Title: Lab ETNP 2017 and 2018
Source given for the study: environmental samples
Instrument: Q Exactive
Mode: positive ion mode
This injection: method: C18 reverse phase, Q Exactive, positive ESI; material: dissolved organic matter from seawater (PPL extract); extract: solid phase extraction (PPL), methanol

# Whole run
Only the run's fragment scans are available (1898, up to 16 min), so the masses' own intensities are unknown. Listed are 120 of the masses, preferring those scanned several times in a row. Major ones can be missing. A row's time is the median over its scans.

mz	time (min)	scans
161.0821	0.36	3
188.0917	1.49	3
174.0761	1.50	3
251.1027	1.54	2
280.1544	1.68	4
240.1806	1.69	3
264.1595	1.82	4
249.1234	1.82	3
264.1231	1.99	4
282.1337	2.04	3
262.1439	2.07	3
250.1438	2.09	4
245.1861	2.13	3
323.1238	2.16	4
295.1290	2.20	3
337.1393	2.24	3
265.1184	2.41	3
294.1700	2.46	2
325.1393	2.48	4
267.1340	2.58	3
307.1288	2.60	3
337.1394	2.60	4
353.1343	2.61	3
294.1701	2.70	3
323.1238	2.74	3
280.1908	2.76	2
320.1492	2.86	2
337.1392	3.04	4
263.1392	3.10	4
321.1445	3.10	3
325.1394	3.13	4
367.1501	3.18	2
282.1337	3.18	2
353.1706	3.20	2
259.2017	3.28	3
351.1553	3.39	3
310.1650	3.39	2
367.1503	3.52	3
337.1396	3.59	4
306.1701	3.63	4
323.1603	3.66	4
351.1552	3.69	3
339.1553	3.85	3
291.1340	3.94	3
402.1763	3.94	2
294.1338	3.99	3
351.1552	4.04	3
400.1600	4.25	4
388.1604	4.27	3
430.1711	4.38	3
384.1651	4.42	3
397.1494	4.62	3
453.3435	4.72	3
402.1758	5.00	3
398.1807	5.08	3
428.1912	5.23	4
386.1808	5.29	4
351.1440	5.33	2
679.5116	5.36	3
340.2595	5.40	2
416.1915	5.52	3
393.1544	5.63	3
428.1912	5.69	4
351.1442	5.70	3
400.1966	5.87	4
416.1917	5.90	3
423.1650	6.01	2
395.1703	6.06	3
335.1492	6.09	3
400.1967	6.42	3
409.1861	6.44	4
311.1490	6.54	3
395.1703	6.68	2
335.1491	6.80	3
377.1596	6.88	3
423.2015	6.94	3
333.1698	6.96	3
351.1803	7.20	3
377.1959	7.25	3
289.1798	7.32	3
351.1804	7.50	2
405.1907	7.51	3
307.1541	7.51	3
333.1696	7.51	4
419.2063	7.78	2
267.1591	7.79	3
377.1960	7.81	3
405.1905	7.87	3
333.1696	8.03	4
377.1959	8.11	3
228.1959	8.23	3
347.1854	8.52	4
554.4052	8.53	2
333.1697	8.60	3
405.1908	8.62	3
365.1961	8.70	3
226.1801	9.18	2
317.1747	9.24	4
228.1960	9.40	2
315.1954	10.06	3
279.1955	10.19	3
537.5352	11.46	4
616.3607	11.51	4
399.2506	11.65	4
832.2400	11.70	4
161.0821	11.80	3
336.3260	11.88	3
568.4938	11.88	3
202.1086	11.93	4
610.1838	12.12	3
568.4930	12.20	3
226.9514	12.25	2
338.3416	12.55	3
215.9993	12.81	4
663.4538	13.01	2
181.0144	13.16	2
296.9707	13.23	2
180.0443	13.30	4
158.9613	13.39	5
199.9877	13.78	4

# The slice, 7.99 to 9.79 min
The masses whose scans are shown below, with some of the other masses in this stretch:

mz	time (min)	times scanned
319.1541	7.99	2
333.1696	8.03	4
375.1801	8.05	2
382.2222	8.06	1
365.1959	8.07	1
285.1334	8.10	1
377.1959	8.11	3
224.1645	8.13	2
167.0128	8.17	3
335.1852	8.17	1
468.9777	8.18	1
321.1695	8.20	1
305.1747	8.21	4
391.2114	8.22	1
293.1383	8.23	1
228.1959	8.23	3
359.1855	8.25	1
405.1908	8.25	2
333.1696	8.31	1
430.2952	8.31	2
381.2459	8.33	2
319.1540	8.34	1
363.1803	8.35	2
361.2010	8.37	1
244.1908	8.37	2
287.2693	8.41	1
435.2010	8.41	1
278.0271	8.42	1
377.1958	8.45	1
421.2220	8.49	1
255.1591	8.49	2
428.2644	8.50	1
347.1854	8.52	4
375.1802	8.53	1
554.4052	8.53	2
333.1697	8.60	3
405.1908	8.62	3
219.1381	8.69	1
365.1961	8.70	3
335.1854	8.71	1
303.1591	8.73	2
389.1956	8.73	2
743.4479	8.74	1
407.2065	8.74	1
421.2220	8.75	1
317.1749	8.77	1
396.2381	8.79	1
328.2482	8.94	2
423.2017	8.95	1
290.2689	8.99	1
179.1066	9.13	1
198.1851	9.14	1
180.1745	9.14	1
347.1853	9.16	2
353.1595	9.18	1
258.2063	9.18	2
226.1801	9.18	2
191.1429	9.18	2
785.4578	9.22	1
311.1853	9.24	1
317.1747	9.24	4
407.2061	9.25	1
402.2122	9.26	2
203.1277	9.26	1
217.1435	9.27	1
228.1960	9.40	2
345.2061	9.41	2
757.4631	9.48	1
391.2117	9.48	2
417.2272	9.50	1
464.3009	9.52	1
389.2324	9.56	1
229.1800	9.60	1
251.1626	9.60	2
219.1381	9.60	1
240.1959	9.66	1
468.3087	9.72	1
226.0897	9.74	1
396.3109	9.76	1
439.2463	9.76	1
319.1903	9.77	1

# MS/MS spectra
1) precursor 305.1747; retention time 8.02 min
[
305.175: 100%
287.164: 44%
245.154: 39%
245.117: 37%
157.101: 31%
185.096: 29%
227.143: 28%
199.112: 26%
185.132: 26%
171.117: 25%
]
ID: The ion is C18H25O4+.
Peaks: 157.101: C12H13+; 171.117: C13H15+; 185.096: C13H13O+; 185.132: C14H17+; 199.112: C14H15O+; 227.143: C16H19O+; 245.117: C15H17O3+; 245.154: C16H21O2+; 287.164: C18H23O3+; 305.175: C18H25O4+ (precursor)

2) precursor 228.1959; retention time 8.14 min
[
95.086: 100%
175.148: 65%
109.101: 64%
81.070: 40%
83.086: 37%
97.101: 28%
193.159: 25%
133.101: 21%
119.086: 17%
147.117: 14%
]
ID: The ion is C13H26NO2+. Likely class: Fatty Acyls.
Peaks: 81.070: C6H9+; 83.086: C6H11+; 95.086: C7H11+; 97.101: C7H13+; 109.101: C8H13+; 119.086: C9H11+; 133.101: C10H13+; 147.117: C11H15+; 175.148: C13H19+; 193.159: C13H21O+

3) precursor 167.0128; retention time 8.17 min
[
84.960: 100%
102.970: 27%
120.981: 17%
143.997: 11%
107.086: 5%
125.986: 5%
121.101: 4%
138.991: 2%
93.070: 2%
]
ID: Likely inorganic or metal-containing ion.

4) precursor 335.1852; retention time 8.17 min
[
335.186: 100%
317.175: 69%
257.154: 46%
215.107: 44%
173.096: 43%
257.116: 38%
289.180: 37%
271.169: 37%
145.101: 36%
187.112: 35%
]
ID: The ion is C19H27O5+.
Peaks: 145.101: C11H13+; 173.096: C12H13O+; 187.112: C13H15O+; 215.107: C14H15O2+; 257.116: C16H17O3+; 257.154: C17H21O2+; 271.169: C18H23O2+; 289.180: C18H25O3+; 317.175: C19H25O4+; 335.186: C19H27O5+ (precursor)

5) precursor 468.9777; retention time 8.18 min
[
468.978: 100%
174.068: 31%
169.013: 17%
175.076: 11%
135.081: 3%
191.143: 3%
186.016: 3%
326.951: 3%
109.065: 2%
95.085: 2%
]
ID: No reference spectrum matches. Formula: undetermined. Fragments with one fitting formula: 135.081 C9H11O+, 109.065 C7H9O+, 95.085 C7H11+.

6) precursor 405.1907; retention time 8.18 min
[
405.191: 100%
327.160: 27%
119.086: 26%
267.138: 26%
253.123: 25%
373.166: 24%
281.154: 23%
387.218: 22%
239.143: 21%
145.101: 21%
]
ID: Likely formula C22H28O7 ([M+H]+, ion C22H29O7+).
Peaks: 119.086: C9H11+; 145.101: C11H13+; 239.143: C17H19O+; 253.123: C17H17O2+; 267.138: C18H19O2+; 281.154: C19H21O2+; 327.160: C20H23O4+; 373.166: C21H25O6+; 405.191: C22H29O7+ (precursor)

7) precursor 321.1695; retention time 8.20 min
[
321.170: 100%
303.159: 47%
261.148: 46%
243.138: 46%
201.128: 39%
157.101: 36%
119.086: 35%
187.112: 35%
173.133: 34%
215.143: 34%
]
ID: Likely formula C18H24O5 ([M+H]+, ion C18H25O5+).
Peaks: 119.086: C9H11+; 157.101: C12H13+; 173.133: C13H17+; 187.112: C13H15O+; 201.128: C14H17O+; 215.143: C15H19O+; 243.138: C16H19O2+; 261.148: C16H21O3+; 303.159: C18H23O4+; 321.170: C18H25O5+ (precursor)

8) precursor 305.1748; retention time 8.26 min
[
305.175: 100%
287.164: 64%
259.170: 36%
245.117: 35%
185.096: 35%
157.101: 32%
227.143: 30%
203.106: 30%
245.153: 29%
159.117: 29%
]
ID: The ion is C18H25O4+.
Peaks: 157.101: C12H13+; 159.117: C12H15+; 185.096: C13H13O+; 203.106: C13H15O2+; 227.143: C16H19O+; 245.117: C15H17O3+; 245.153: C16H21O2+; 259.170: C17H23O2+; 287.164: C18H23O3+; 305.175: C18H25O4+ (precursor)

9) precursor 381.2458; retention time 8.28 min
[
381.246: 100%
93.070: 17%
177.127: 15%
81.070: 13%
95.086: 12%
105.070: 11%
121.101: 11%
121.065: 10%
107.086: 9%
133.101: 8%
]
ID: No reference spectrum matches. Candidate ion formulas, none certain: C22H37O3S+ 0.57. Under C22H37O3S+: peaks explained: 177.127 C12H17O+, 133.101 C10H13+, 121.101 C9H13+, 121.065 C8H9O+, 107.086 C8H11+, 105.070 C8H9+, 95.086 C7H11+, 93.070 C7H9+, 81.070 C6H9+.

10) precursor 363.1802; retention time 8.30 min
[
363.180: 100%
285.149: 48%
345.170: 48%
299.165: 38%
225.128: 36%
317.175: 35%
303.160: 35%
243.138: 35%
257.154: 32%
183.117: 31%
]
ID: Likely formula C20H26O6 ([M+H]+, ion C20H27O6+).
Peaks: 183.117: C14H15+; 225.128: C16H17O+; 243.138: C16H19O2+; 257.154: C17H21O2+; 285.149: C18H21O3+; 299.165: C19H23O3+; 303.160: C18H23O4+; 317.175: C19H25O4+; 345.170: C20H25O5+; 363.180: C20H27O6+ (precursor)

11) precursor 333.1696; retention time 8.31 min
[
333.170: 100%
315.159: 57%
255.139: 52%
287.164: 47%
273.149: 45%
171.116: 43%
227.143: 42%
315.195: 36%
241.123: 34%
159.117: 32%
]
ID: The ion is C19H25O5+.
Peaks: 159.117: C12H15+; 171.116: C13H15+; 227.143: C16H19O+; 241.123: C16H17O2+; 255.139: C17H19O2+; 273.149: C17H21O3+; 287.164: C18H23O3+; 315.159: C19H23O4+; 333.170: C19H25O5+ (precursor)

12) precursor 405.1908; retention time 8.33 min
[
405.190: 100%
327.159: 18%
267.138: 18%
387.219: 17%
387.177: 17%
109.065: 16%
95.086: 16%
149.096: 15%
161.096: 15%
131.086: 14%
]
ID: The ion is C22H29O7+.
Peaks: 95.086: C7H11+; 109.065: C7H9O+; 131.086: C10H11+; 149.096: C10H13O+; 161.096: C11H13O+; 267.138: C18H19O2+; 327.159: C20H23O4+; 405.190: C22H29O7+ (precursor)

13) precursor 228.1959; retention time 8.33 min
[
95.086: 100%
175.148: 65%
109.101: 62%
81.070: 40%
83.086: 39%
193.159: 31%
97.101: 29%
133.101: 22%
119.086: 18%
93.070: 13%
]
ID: The ion is C13H26NO2+. Likely class: Fatty Acyls.
Peaks: 81.070: C6H9+; 83.086: C6H11+; 93.070: C7H9+; 95.086: C7H11+; 97.101: C7H13+; 109.101: C8H13+; 119.086: C9H11+; 133.101: C10H13+; 175.148: C13H19+; 193.159: C13H21O+

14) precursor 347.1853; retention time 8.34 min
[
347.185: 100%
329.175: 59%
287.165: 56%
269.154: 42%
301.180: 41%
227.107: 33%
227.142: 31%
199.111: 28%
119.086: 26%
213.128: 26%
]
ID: The ion is C20H27O5+.
Peaks: 119.086: C9H11+; 199.111: C14H15O+; 213.128: C15H17O+; 227.107: C15H15O2+; 269.154: C18H21O2+; 287.165: C18H23O3+; 301.180: C19H25O3+; 329.175: C20H25O4+; 347.185: C20H27O5+ (precursor)

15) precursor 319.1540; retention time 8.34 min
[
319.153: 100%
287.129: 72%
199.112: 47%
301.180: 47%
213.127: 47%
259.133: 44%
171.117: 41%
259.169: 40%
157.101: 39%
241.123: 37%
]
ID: The ion is C18H23O5+.
Peaks: 157.101: C12H13+; 171.117: C13H15+; 199.112: C14H15O+; 213.127: C15H17O+; 241.123: C16H17O2+; 259.133: C16H19O3+; 287.129: C17H19O4+; 319.153: C18H23O5+ (precursor)

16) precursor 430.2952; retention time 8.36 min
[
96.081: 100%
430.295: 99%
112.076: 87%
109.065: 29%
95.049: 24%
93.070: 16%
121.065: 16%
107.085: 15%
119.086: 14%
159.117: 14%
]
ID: The ion is C26H40NO4+.
Peaks: 93.070: C7H9+; 95.049: C6H7O+; 96.081: C6H10N+; 107.085: C8H11+; 109.065: C7H9O+; 112.076: C6H10NO+; 119.086: C9H11+; 121.065: C8H9O+; 159.117: C12H15+; 430.295: C26H40NO4+ (precursor)

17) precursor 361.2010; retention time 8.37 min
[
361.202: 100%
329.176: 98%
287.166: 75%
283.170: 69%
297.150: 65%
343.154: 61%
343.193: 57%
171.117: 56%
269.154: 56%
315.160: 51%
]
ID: The ion is C21H29O5+.
Peaks: 171.117: C13H15+; 269.154: C18H21O2+; 283.170: C19H23O2+; 315.160: C19H23O4+; 361.202: C21H29O5+ (precursor)

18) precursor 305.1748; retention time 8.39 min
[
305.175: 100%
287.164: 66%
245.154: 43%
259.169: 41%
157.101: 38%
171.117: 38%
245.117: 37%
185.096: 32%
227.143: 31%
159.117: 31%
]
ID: The ion is C18H25O4+.
Peaks: 157.101: C12H13+; 159.117: C12H15+; 171.117: C13H15+; 185.096: C13H13O+; 227.143: C16H19O+; 245.117: C15H17O3+; 245.154: C16H21O2+; 259.169: C17H23O2+; 287.164: C18H23O3+; 305.175: C18H25O4+ (precursor)

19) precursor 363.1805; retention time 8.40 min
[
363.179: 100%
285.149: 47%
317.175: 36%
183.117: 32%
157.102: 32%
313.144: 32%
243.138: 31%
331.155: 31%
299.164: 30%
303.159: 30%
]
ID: Likely formula C20H26O6 ([M+H]+, ion C20H27O6+).
Peaks: 157.102: C12H13+; 183.117: C14H15+; 243.138: C16H19O2+; 285.149: C18H21O3+; 299.164: C19H23O3+; 303.159: C18H23O4+; 313.144: C19H21O4+; 317.175: C19H25O4+; 331.155: C19H23O5+; 363.179: C20H27O6+ (precursor)

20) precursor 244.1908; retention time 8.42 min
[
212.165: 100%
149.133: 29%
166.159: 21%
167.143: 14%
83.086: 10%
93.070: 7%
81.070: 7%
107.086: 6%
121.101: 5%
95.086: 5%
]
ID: Likely formula C13H25NO3 ([M+H]+, ion C13H26NO3+). Likely class: Fatty Acyls.
Peaks: 81.070: C6H9+; 83.086: C6H11+; 93.070: C7H9+; 95.086: C7H11+; 107.086: C8H11+; 121.101: C9H13+; 149.133: C11H17+; 166.159: C11H20N+; 167.143: C11H19O+; 212.165: C12H22NO2+

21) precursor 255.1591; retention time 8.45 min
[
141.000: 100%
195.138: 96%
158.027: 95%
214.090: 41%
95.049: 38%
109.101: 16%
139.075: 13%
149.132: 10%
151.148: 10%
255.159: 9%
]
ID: Likely formula C14H22O4 ([M+H]+, ion C14H23O4+). Some main peaks are unassigned, so the spectrum may be mixed.

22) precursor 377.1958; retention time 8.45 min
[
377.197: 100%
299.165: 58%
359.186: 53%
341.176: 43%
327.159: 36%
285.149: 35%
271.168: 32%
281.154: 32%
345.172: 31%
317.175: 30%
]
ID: Likely formula C21H28O6 ([M+H]+, ion C21H29O6+).
Peaks: 281.154: C19H21O2+; 285.149: C18H21O3+; 299.165: C19H23O3+; 317.175: C19H25O4+; 327.159: C20H23O4+; 359.186: C21H27O5+; 377.197: C21H29O6+ (precursor)

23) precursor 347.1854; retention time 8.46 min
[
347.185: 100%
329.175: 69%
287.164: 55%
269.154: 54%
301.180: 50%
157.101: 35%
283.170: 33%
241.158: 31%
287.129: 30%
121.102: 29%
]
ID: The ion is C20H27O5+.
Peaks: 121.102: C9H13+; 157.101: C12H13+; 241.158: C17H21O+; 269.154: C18H21O2+; 283.170: C19H23O2+; 287.164: C18H23O3+; 301.180: C19H25O3+; 329.175: C20H25O4+; 347.185: C20H27O5+ (precursor)

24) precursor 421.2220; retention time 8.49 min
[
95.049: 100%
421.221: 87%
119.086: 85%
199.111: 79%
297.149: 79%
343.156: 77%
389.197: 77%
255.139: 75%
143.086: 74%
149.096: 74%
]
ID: The ion is C23H33O7+.
Peaks: 95.049: C6H7O+; 119.086: C9H11+; 143.086: C11H11+; 149.096: C10H13O+; 199.111: C14H15O+; 255.139: C17H19O2+; 389.197: C22H29O6+; 421.221: C23H33O7+ (precursor)

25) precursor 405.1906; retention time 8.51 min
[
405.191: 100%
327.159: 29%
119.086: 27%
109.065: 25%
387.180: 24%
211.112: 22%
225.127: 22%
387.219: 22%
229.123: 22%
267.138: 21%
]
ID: Likely formula C22H28O7 ([M+H]+, ion C22H29O7+).
Peaks: 109.065: C7H9O+; 119.086: C9H11+; 211.112: C15H15O+; 225.127: C16H17O+; 229.123: C15H17O2+; 267.138: C18H19O2+; 327.159: C20H23O4+; 387.180: C22H27O6+; 405.191: C22H29O7+ (precursor)

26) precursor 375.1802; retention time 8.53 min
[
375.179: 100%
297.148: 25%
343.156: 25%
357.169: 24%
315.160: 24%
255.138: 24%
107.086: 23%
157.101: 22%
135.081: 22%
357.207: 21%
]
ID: The ion is C21H27O6+.
Peaks: 107.086: C8H11+; 135.081: C9H11O+; 157.101: C12H13+; 255.138: C17H19O2+; 297.148: C19H21O3+; 315.160: C19H23O4+; 357.169: C21H25O5+; 375.179: C21H27O6+ (precursor)

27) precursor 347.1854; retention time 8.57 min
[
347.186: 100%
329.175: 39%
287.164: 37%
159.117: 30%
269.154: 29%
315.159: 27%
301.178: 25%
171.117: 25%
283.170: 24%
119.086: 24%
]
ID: The ion is C20H27O5+.
Peaks: 119.086: C9H11+; 159.117: C12H15+; 171.117: C13H15+; 269.154: C18H21O2+; 283.170: C19H23O2+; 287.164: C18H23O3+; 315.159: C19H23O4+; 329.175: C20H25O4+; 347.186: C20H27O5+ (precursor)

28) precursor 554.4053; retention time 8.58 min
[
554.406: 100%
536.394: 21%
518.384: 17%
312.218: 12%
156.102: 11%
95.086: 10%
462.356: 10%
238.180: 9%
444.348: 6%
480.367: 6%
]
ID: Likely formula C31H55NO7 ([M+H]+, ion C31H56NO7+).
Peaks: 95.086: C7H11+; 156.102: C8H14NO2+; 238.180: C14H24NO2+; 312.218: C17H30NO4+; 444.348: C28H46NO3+; 480.367: C28H50NO5+; 518.384: C31H52NO5+; 536.394: C31H54NO6+; 554.406: C31H56NO7+ (precursor)

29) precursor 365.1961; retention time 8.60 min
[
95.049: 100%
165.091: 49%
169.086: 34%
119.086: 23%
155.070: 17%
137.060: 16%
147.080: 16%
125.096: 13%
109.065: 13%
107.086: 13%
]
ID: The ion is C20H29O6+.
Peaks: 95.049: C6H7O+; 107.086: C8H11+; 109.065: C7H9O+; 119.086: C9H11+; 125.096: C8H13O+; 137.060: C8H9O2+; 147.080: C10H11O+; 155.070: C8H11O3+; 165.091: C10H13O2+; 169.086: C9H13O3+

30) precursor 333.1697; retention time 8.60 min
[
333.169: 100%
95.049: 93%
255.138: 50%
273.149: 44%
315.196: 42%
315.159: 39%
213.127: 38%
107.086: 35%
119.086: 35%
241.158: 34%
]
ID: The ion is C19H25O5+.
Peaks: 95.049: C6H7O+; 107.086: C8H11+; 119.086: C9H11+; 213.127: C15H17O+; 241.158: C17H21O+; 255.138: C17H19O2+; 273.149: C17H21O3+; 315.159: C19H23O4+; 333.169: C19H25O5+ (precursor)

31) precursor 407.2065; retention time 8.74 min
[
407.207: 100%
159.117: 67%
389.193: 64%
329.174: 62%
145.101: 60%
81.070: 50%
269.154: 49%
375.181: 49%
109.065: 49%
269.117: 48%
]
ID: Likely formula C22H30O7 ([M+H]+, ion C22H31O7+). Likely class: Prenol lipids.
Peaks: 81.070: C6H9+; 109.065: C7H9O+; 145.101: C11H13+; 159.117: C12H15+; 269.154: C18H21O2+; 329.174: C20H25O4+; 375.181: C21H27O6+; 407.207: C22H31O7+ (precursor)

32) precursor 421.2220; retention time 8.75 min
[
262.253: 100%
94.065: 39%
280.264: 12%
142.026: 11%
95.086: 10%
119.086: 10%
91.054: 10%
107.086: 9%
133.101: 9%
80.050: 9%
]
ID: The ion is C23H33O7+. This scan alone may not settle the call. Some main peaks are unassigned, so the spectrum may be mixed.

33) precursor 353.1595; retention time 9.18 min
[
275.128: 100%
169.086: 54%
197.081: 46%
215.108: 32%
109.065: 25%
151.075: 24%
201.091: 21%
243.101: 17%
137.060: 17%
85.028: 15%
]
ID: Likely formula C18H24O7 ([M+H]+, ion C18H25O7+).
Peaks: 85.028: C4H5O2+; 109.065: C7H9O+; 137.060: C8H9O2+; 151.075: C9H11O2+; 169.086: C9H13O3+; 197.081: C10H13O4+; 201.091: C13H13O2+; 243.101: C15H15O3+; 275.128: C16H19O4+

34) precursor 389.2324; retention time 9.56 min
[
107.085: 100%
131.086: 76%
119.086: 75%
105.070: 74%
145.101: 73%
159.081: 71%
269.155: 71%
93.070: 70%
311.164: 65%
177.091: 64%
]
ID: Tentative composition C23H33O5+.
Peaks: 93.070: C7H9+; 105.070: C8H9+; 107.085: C8H11+; 119.086: C9H11+; 131.086: C10H11+; 145.101: C11H13+; 159.081: C11H11O+; 177.091: C11H13O2+; 311.164: C20H23O3+

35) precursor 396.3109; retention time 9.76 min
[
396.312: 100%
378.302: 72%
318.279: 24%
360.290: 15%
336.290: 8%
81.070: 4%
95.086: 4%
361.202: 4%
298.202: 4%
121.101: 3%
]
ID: The ion is C23H42NO4+.

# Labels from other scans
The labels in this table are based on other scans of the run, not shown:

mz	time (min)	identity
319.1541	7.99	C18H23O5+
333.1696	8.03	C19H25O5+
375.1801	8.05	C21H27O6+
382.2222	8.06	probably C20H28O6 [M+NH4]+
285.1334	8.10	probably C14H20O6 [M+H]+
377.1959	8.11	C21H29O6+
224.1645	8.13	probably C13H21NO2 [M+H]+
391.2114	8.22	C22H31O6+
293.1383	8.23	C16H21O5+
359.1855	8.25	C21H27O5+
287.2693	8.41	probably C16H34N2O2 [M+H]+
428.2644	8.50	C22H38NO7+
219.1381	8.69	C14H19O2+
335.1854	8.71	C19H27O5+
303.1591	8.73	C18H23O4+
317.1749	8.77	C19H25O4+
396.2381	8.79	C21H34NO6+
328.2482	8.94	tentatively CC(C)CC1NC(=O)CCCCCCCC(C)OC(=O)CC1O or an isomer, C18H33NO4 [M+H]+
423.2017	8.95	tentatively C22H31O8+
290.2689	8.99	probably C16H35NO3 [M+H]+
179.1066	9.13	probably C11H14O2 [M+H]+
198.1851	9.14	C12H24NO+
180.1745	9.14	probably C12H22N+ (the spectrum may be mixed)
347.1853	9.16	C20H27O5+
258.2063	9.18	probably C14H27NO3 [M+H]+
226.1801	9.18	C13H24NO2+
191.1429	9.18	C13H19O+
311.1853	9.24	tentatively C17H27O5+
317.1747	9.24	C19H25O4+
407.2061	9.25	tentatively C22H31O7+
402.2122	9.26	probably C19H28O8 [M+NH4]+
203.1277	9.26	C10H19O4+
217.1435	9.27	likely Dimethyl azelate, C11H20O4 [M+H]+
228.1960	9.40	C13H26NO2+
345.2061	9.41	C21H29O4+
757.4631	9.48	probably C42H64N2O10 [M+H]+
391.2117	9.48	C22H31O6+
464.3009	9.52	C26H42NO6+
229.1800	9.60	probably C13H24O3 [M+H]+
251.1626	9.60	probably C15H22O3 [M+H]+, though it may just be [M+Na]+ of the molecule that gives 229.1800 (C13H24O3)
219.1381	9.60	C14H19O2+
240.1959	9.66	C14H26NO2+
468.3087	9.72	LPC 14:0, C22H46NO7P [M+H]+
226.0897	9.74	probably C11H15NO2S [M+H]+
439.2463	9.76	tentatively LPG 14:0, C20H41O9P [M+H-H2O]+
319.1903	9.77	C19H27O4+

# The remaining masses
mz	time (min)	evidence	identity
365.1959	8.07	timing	probably [M+H]+ of the molecule that gives 382.2222 (C20H28O6)
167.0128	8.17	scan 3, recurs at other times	probably an inorganic or metal-containing ion (perhaps background, or a peak's tail)
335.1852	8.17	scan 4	C19H27O5+
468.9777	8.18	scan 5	unknown
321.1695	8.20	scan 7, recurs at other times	probably C18H24O5 [M+H]+ (perhaps background, or a peak's tail)
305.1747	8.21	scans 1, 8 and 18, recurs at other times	C18H25O4+ (perhaps background, or a peak's tail)
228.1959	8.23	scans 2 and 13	C13H26NO2+
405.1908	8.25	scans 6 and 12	probably C22H28O7 [M+H]+
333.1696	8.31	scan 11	C19H25O5+
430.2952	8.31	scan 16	C26H40NO4+
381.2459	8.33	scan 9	unknown
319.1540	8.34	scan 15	C18H23O5+
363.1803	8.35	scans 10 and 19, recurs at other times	probably C20H26O6 [M+H]+ (perhaps background, or a peak's tail)
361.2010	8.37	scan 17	C21H29O5+
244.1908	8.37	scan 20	probably C13H25NO3 [M+H]+
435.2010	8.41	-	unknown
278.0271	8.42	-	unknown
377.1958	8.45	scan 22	probably C21H28O6 [M+H]+
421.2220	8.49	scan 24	C23H33O7+
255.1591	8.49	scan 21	probably C14H22O4 [M+H]+ (the spectrum may be mixed)
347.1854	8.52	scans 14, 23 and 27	C20H27O5+
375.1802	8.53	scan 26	C21H27O6+
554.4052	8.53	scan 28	probably C31H55NO7 [M+H]+
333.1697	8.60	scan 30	C19H25O5+
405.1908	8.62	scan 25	probably C22H28O7 [M+H]+
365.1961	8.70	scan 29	C20H29O6+
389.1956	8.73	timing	probably [M+H-H2O]+ of the molecule that gives 407.2065 (C22H30O7)
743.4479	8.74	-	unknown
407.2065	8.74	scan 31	probably C22H30O7 [M+H]+
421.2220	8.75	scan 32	probably C23H33O7+ (the spectrum may be mixed)
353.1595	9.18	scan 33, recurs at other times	probably C18H24O7 [M+H]+ (perhaps background, or a peak's tail)
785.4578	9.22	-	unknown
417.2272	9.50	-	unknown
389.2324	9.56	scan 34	tentatively C23H33O5+
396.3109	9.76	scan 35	probably C23H42NO4+

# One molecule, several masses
- At 8.06 min, 2 masses probably come from one molecule, C20H28O6: 382.2222 [M+NH4]+ and 365.1959 [M+H]+.
- At 8.74 min, 2 masses probably come from one molecule, C22H30O7: 407.2065 [M+H]+ and 389.1956 [M+H-H2O]+.